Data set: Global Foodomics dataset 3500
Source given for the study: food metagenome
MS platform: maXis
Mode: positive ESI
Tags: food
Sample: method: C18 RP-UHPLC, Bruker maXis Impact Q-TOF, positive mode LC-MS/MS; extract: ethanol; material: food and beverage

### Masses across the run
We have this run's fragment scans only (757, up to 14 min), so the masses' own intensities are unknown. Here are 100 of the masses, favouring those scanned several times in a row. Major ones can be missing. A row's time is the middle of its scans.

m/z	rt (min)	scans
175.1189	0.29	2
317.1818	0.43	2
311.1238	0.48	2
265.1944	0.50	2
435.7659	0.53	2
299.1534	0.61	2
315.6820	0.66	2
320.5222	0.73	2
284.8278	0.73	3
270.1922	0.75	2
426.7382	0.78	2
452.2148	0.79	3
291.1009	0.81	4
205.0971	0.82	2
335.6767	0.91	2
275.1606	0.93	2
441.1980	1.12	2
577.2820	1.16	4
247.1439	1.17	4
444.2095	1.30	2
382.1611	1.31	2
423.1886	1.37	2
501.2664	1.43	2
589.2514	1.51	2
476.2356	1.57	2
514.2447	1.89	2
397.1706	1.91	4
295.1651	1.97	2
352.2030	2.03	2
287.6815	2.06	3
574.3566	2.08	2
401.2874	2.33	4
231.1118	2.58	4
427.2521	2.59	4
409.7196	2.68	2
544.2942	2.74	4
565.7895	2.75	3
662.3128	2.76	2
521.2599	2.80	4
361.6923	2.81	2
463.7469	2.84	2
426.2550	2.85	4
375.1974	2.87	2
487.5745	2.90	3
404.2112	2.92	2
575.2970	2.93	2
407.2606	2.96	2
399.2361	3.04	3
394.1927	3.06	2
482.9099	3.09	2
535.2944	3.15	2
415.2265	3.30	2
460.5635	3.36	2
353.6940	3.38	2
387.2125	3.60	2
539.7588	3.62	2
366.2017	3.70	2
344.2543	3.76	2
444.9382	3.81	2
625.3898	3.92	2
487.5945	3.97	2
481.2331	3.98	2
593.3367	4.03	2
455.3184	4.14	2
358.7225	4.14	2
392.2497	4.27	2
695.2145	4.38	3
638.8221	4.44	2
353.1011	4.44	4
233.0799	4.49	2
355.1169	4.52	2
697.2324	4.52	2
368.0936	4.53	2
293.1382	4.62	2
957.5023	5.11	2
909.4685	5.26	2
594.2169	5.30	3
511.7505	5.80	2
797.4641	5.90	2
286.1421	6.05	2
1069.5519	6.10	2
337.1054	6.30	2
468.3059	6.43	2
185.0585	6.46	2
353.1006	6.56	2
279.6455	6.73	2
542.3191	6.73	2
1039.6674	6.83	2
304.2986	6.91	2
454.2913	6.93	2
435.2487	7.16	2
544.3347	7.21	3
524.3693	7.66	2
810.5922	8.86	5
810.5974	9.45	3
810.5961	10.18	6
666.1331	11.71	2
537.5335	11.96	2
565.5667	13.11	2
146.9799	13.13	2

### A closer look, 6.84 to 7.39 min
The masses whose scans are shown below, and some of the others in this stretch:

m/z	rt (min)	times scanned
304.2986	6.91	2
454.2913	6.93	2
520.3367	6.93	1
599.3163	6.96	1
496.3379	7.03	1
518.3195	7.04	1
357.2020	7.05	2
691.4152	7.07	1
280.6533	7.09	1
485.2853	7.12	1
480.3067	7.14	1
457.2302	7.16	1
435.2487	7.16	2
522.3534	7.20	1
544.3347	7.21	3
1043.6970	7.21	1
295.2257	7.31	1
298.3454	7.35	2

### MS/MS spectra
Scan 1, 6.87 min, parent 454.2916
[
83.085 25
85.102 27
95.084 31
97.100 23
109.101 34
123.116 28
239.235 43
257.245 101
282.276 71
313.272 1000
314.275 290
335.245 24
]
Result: LPE 16:0, C21H44NO7P, [M+H]+; lysophosphatidylethanolamine by its class-specific fragments.
Fragment ions:
- 239.235 C16H31O+
- 257.245 C16H33O2+
- 282.276 C18H36NO+
- 313.272 C19H37O3+

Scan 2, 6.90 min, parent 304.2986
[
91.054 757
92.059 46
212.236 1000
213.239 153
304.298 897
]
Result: [M]+ of C21H38N: Benzododecinium, CCCCCCCCCCCC[N+](C)(C)Cc1ccccc1, or an isomer much like it. (p = 0.97). Class: Benzene and substituted derivatives.
Fragment ions:
- 91.054 C7H7+
- 212.236 C14H30N+ loss of C7H8
- 304.298 C21H38N+ (precursor)

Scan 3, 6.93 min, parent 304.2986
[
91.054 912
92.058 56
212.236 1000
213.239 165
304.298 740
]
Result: [M]+ of C21H38N: Benzododecinium, CCCCCCCCCCCC[N+](C)(C)Cc1ccccc1, or an isomer much like it. (p = 0.97). Class: Benzene and substituted derivatives.
Fragment ions:
- 91.054 C7H7+
- 212.236 C14H30N+ loss of C7H8
- 304.298 C21H38N+ (precursor)

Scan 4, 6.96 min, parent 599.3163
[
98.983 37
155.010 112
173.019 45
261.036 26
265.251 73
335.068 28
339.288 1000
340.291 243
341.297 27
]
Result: C27H52O12P+; most likely C27H51O12P as [M+H]+. No structure assigned. (p = 0.99). Class: Glycerophospholipids.
Fragment ions:
- 155.010 C3H8O5P+
- 173.019 C3H10O6P+
- 265.251 C18H33O+
- 339.288 C21H39O3+

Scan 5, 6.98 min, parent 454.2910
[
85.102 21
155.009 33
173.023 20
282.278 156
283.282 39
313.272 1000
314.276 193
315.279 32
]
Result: LPE 16:0, C21H44NO7P, [M+H]+; lysophosphatidylethanolamine by its class-specific fragments.
Fragment ions:
- 282.278 C18H36NO+
- 313.272 C19H37O3+

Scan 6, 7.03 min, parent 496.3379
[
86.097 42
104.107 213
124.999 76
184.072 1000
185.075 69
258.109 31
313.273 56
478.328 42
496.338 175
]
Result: [M+H]+ of LPC 16:0, C24H50NO7P (rule-based lipid annotation). Branching and the place of the chain on the backbone are not determined.
Fragment ions:
- 86.097 C5H12N+
- 104.107 C5H14NO+
- 124.999 C2H6O4P+
- 184.072 C5H15NO4P+
- 313.273 C19H37O3+
- 478.328 C24H49NO6P+ loss of H2O
- 496.338 C24H51NO7P+ (precursor)

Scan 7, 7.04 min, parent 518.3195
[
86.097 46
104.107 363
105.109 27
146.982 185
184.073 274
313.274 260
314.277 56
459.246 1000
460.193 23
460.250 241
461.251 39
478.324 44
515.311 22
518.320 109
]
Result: Elutes with scan 6, and the two masses fit one molecule, C24H50NO7P, as [M+H]+ there and [M+Na]+ here. C24H50NO7P, [M+Na]+: LPC 16:0 or an isomer (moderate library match). Belongs to lysophosphatidylcholine.
Fragment ions:
- 86.097 C5H12N+
- 104.107 C5H14NO+
- 146.982 C2H5NaO4P+
- 313.274 C19H37O3+
- 459.246 C21H41NaO7P+ loss of C3H9N
- 518.320 C24H50NNaO7P+ (precursor)

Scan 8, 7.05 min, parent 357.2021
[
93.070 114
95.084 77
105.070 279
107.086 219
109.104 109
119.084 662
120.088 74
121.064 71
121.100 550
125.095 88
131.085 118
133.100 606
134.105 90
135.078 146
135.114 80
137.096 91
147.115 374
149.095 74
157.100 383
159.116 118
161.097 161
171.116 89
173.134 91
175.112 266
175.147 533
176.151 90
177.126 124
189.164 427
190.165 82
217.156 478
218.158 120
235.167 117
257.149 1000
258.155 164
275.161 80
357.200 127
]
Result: C20H30NaO4+; most likely C20H30O4 as [M+Na]+. No structure assigned. (p = 0.90).
Ranked candidates for C20H30O4 [M+Na]+:
- Crispanone, CC=C(C)C(=O)OC1C=C(C)CCC2(O)C(C(C)C)CC(=O)C12C: 0.18
- Lapidine, CC=C(C)C(=O)OC1CC(C)=CC(=O)C2(C)CCC(O)(C(C)C)C12: 0.09
- other: 0.73
Fragment ions:
- 93.070 C7H9+
- 105.070 C8H9+
- 107.086 C8H11+
- 121.064 C8H9O+
- 135.078 C7H12NaO+
- 137.096 C9H13O+
- 161.097 C11H13O+
- 171.116 C13H15+
- 175.112 C12H15O+
- 189.164 C14H21+
- 257.149 C15H22NaO2+
- 357.200 C20H30NaO4+ (precursor)

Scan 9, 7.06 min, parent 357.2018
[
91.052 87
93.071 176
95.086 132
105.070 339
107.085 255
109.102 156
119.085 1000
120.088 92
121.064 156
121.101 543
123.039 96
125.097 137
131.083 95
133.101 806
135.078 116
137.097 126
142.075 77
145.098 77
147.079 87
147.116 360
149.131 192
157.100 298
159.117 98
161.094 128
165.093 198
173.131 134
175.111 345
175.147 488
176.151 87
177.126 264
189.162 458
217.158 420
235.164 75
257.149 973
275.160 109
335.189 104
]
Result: C20H30NaO4+; most likely C20H30O4 as [M+Na]+. No structure assigned. (p = 0.90).
Ranked candidates for C20H30O4 [M+Na]+:
- Crispanone, CC=C(C)C(=O)OC1C=C(C)CCC2(O)C(C(C)C)CC(=O)C12C: 0.18
- Lapidine, CC=C(C)C(=O)OC1CC(C)=CC(=O)C2(C)CCC(O)(C(C)C)C12: 0.09
- other: 0.73
Fragment ions:
- 93.071 C7H9+
- 95.086 C7H11+
- 105.070 C8H9+
- 107.085 C8H11+
- 109.102 C8H13+
- 119.085 C9H11+
- 121.101 C9H13+
- 125.097 C8H13O+
- 133.101 C10H13+
- 135.078 C7H12NaO+
- 137.097 C9H13O+
- 157.100 C12H13+
- 159.117 C12H15+
- 235.164 C13H24NaO2+
- 257.149 C15H22NaO2+
- 275.160 C15H24NaO3+ loss of C5H6O

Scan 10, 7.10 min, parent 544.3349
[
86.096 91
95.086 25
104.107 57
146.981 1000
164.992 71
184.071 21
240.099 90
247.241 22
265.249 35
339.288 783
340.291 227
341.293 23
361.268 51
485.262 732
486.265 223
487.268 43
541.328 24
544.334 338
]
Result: C26H52NNaO7P+; most likely C26H52NO7P as [M+Na]+. No structure assigned. (p = 0.96). Class: Glycerophospholipids.
Fragment ions:
- 86.096 C5H12N+
- 104.107 C5H14NO+
- 146.981 C2H5NaO4P+
- 164.992 C2H7NaO5P+
- 485.262 C23H43NaO7P+ loss of C3H9N

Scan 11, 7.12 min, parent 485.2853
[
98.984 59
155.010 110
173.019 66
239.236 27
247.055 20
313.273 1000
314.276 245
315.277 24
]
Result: Lipid LPG 16:0 (C22H45O9P, [M+H]+), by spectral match. Compound class: lysophosphatidylglycerol.
Fragment ions:
- 155.010 C3H8O5P+
- 173.019 C3H10O6P+
- 239.236 C16H31O+
- 313.273 C19H37O3+

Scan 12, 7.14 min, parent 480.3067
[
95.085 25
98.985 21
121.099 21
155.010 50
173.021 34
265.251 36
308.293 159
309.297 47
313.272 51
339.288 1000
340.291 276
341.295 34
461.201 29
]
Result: LPE 18:1, C23H46NO7P, [M+H]+; lysophosphatidylethanolamine by its class-specific fragments.
Fragment ions:
- 155.010 C3H8O5P+
- 308.293 C20H38NO+
- 313.272 C19H37O3+
- 339.288 C21H39O3+

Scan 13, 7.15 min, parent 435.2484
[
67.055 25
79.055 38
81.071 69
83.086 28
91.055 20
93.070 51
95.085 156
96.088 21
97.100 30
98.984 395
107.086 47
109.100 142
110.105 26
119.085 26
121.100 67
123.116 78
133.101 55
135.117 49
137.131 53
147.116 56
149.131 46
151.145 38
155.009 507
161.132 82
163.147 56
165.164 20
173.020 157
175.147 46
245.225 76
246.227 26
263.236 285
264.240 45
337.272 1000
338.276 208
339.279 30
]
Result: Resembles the [M+H]+ spectrum of LPA 18:1 (m/z 437.2663); the precursor differs by -H2. Likely C21H39O7P, observed as [M+H]+. Most simply two fewer hydrogens (one more ring or double bond), position undetermined. The formula is firmer than the structure.
Fragment ions:
- 79.055 C6H7+
- 81.071 C6H9+
- 83.086 C6H11+
- 91.055 C7H7+
- 93.070 C7H9+
- 95.085 C7H11+
- 97.100 C7H13+
- 98.984 H4O4P+
- 107.086 C8H11+
- 109.100 C8H13+
- 119.085 C9H11+
- 121.100 C9H13+
- 123.116 C9H15+
- 133.101 C10H13+
- 135.117 C10H15+
- 137.131 C10H17+
- 147.116 C11H15+
- 149.131 C11H17+
- 155.009 C3H8O5P+
- 161.132 C12H17+
- 163.147 C12H19+
- 165.164 C12H21+
- 173.020 C3H10O6P+
- 175.147 C13H19+
- 245.225 C18H29+
- 263.236 C18H31O+
- 337.272 C21H37O3+ loss of H3PO4

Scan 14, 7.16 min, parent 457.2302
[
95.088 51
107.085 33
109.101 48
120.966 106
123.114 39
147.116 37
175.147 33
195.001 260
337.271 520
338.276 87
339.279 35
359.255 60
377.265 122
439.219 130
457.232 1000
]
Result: Appears at about the same time as scan 13, and the two masses fit one molecule, C21H39O7P, as [M+H]+ there and [M+Na]+ here. Tentatively the lipid LPA 18:2 (C21H39O7P, [M+Na]+). (p = 0.54).
Fragment ions:
- 107.085 C8H11+
- 109.101 C8H13+
- 147.116 C11H15+
- 337.271 C19H38NaO3+
- 359.255 C21H36NaO3+ loss of H3PO4
- 377.265 C21H38NaO4+ loss of HPO3
- 439.219 C21H37NaO6P+ loss of H2O
- 457.232 C21H39NaO7P+ (precursor)

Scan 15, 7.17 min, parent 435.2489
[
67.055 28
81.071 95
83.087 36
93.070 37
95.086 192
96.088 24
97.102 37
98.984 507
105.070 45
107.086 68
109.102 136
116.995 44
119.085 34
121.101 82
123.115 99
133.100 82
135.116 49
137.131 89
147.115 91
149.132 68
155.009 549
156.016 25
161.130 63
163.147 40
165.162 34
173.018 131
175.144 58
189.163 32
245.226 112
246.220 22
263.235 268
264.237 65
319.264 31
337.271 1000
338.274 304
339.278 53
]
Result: Elutes with scan 14, and together they fit one molecule, C21H39O7P, as [M+Na]+ there and [M+H]+ here. That would make the ion C21H40O7P+.
Fragment ions:
- 81.071 C6H9+
- 83.087 C6H11+
- 93.070 C7H9+
- 95.086 C7H11+
- 97.102 C7H13+
- 98.984 H4O4P+
- 105.070 C8H9+
- 107.086 C8H11+
- 109.102 C8H13+
- 119.085 C9H11+
- 121.101 C9H13+
- 123.115 C9H15+
- 133.100 C10H13+
- 135.116 C10H15+
- 137.131 C10H17+
- 147.115 C11H15+
- 149.132 C11H17+
- 155.009 C3H8O5P+
- 163.147 C12H19+
- 165.162 C12H21+
- 189.163 C14H21+
- 245.226 C18H29+
- 263.235 C18H31O+
- 337.271 C21H37O3+ loss of H3PO4

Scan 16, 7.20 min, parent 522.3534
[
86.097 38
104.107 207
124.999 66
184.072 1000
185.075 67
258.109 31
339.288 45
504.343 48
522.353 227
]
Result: Appears at about the same time as scan 10, and the two masses fit one molecule, C26H52NO7P, as [M+Na]+ there and [M+H]+ here. lysophosphatidylcholine; LPC 18:1; C26H52NO7P; [M+H]+.
Fragment ions:
- 104.107 C5H14NO+
- 124.999 C2H6O4P+
- 184.072 C5H15NO4P+
- 339.288 C21H39O3+
- 504.343 C26H51NO6P+ loss of H2O
- 522.353 C26H53NO7P+ (precursor)

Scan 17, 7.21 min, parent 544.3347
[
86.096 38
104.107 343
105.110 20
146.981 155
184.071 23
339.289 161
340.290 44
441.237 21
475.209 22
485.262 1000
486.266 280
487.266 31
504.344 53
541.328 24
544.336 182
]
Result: Comes out with scan 16, and the two masses fit one molecule, C26H52NO7P, as [M+H]+ there and [M+Na]+ here. [M+Na]+ of C26H52NO7P. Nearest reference: LPC 18:1; the fit is partial. Class: lysophosphatidylcholine.
Fragment ions:
- 86.096 C5H12N+
- 104.107 C5H14NO+
- 146.981 C2H5NaO4P+
- 441.237 C21H39NaO6P+
- 485.262 C23H43NaO7P+ loss of C3H9N

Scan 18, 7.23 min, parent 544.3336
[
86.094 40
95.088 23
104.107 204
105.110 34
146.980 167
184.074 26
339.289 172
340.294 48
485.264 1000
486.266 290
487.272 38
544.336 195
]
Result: Appears at about the same time as scan 16, and the two masses fit one molecule, C26H52NO7P, as [M+H]+ there and [M+Na]+ here. Tentative: LPC 18:1 (C26H52NO7P, [M+Na]+). (lysophosphatidylcholine).
Fragment ions:
- 104.107 C5H14NO+
- 485.264 C23H43NaO7P+ loss of C3H9N
- 544.336 C26H52NNaO7P+ (precursor)

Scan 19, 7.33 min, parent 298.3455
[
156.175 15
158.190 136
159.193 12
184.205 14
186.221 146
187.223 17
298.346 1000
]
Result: Ion formula C20H44N+; adduct and structure open. (p = 1.00). Class: Organonitrogen compounds.
Fragment ions:
- 156.175 C10H22N+
- 158.190 C10H24N+
- 184.205 C12H26N+
- 186.221 C12H28N+
- 298.346 C20H44N+ (precursor)

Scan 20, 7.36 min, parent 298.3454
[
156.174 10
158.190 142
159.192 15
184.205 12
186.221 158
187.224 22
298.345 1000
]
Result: Ion formula C20H44N+; adduct and structure open. (p = 1.00). Class: Organonitrogen compounds.
Fragment ions:
- 156.174 C10H22N+
- 158.190 C10H24N+
- 184.205 C12H26N+
- 186.221 C12H28N+
- 298.345 C20H44N+ (precursor)

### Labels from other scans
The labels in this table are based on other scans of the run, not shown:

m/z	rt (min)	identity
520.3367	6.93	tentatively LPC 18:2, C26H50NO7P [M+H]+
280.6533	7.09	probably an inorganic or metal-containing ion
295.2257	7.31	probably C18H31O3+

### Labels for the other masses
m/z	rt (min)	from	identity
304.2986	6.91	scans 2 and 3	Benzododecinium or an isomer, C21H38N [M]+, usually a lab contaminant
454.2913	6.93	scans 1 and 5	LPE 16:0, C21H44NO7P [M+H]+
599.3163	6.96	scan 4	probably C27H51O12P [M+H]+
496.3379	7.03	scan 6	LPC 16:0, C24H50NO7P [M+H]+
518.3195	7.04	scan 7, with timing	probably [M+Na]+ of the molecule that gives 496.3379 (LPC 16:0)
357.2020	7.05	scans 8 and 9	probably C20H30O4 [M+Na]+
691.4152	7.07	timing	probably [2M+Na]+ of the molecule that gives 357.2020 (C20H30O4)
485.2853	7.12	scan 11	putatively LPG 16:0, C22H45O9P [M+H]+
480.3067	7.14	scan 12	LPE 18:1, C23H46NO7P [M+H]+
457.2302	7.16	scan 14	tentatively LPA 18:2, C21H39O7P [M+Na]+
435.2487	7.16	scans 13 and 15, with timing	probably [M+H]+ of the molecule that gives 457.2302 (tentatively LPA 18:2)
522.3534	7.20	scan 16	LPC 18:1, C26H52NO7P [M+H]+
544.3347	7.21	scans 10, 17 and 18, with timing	probably [M+Na]+ of the molecule that gives 522.3534 (LPC 18:1)
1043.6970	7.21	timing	probably [2M+H]+ of the molecule that gives 522.3534 (LPC 18:1)
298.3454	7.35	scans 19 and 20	C20H44N+

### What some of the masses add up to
- At 7.03 min, 2 masses probably come from one molecule, LPC 16:0 (C24H50NO7P): 496.3379 [M+H]+ and 518.3195 [M+Na]+.
- At 7.05 min, 2 masses probably come from one molecule, C20H30O4: 357.2020 [M+Na]+ and 691.4152 [2M+Na]+.
- At 7.16 min, 2 masses probably come from one molecule, tentatively LPA 18:2 (C21H39O7P): 457.2302 [M+Na]+ and 435.2487 [M+H]+.
- At 7.20 min, 3 masses probably come from one molecule, LPC 18:1 (C26H52NO7P): 522.3534 [M+H]+, 544.3347 [M+Na]+ and 1043.6970 [2M+H]+.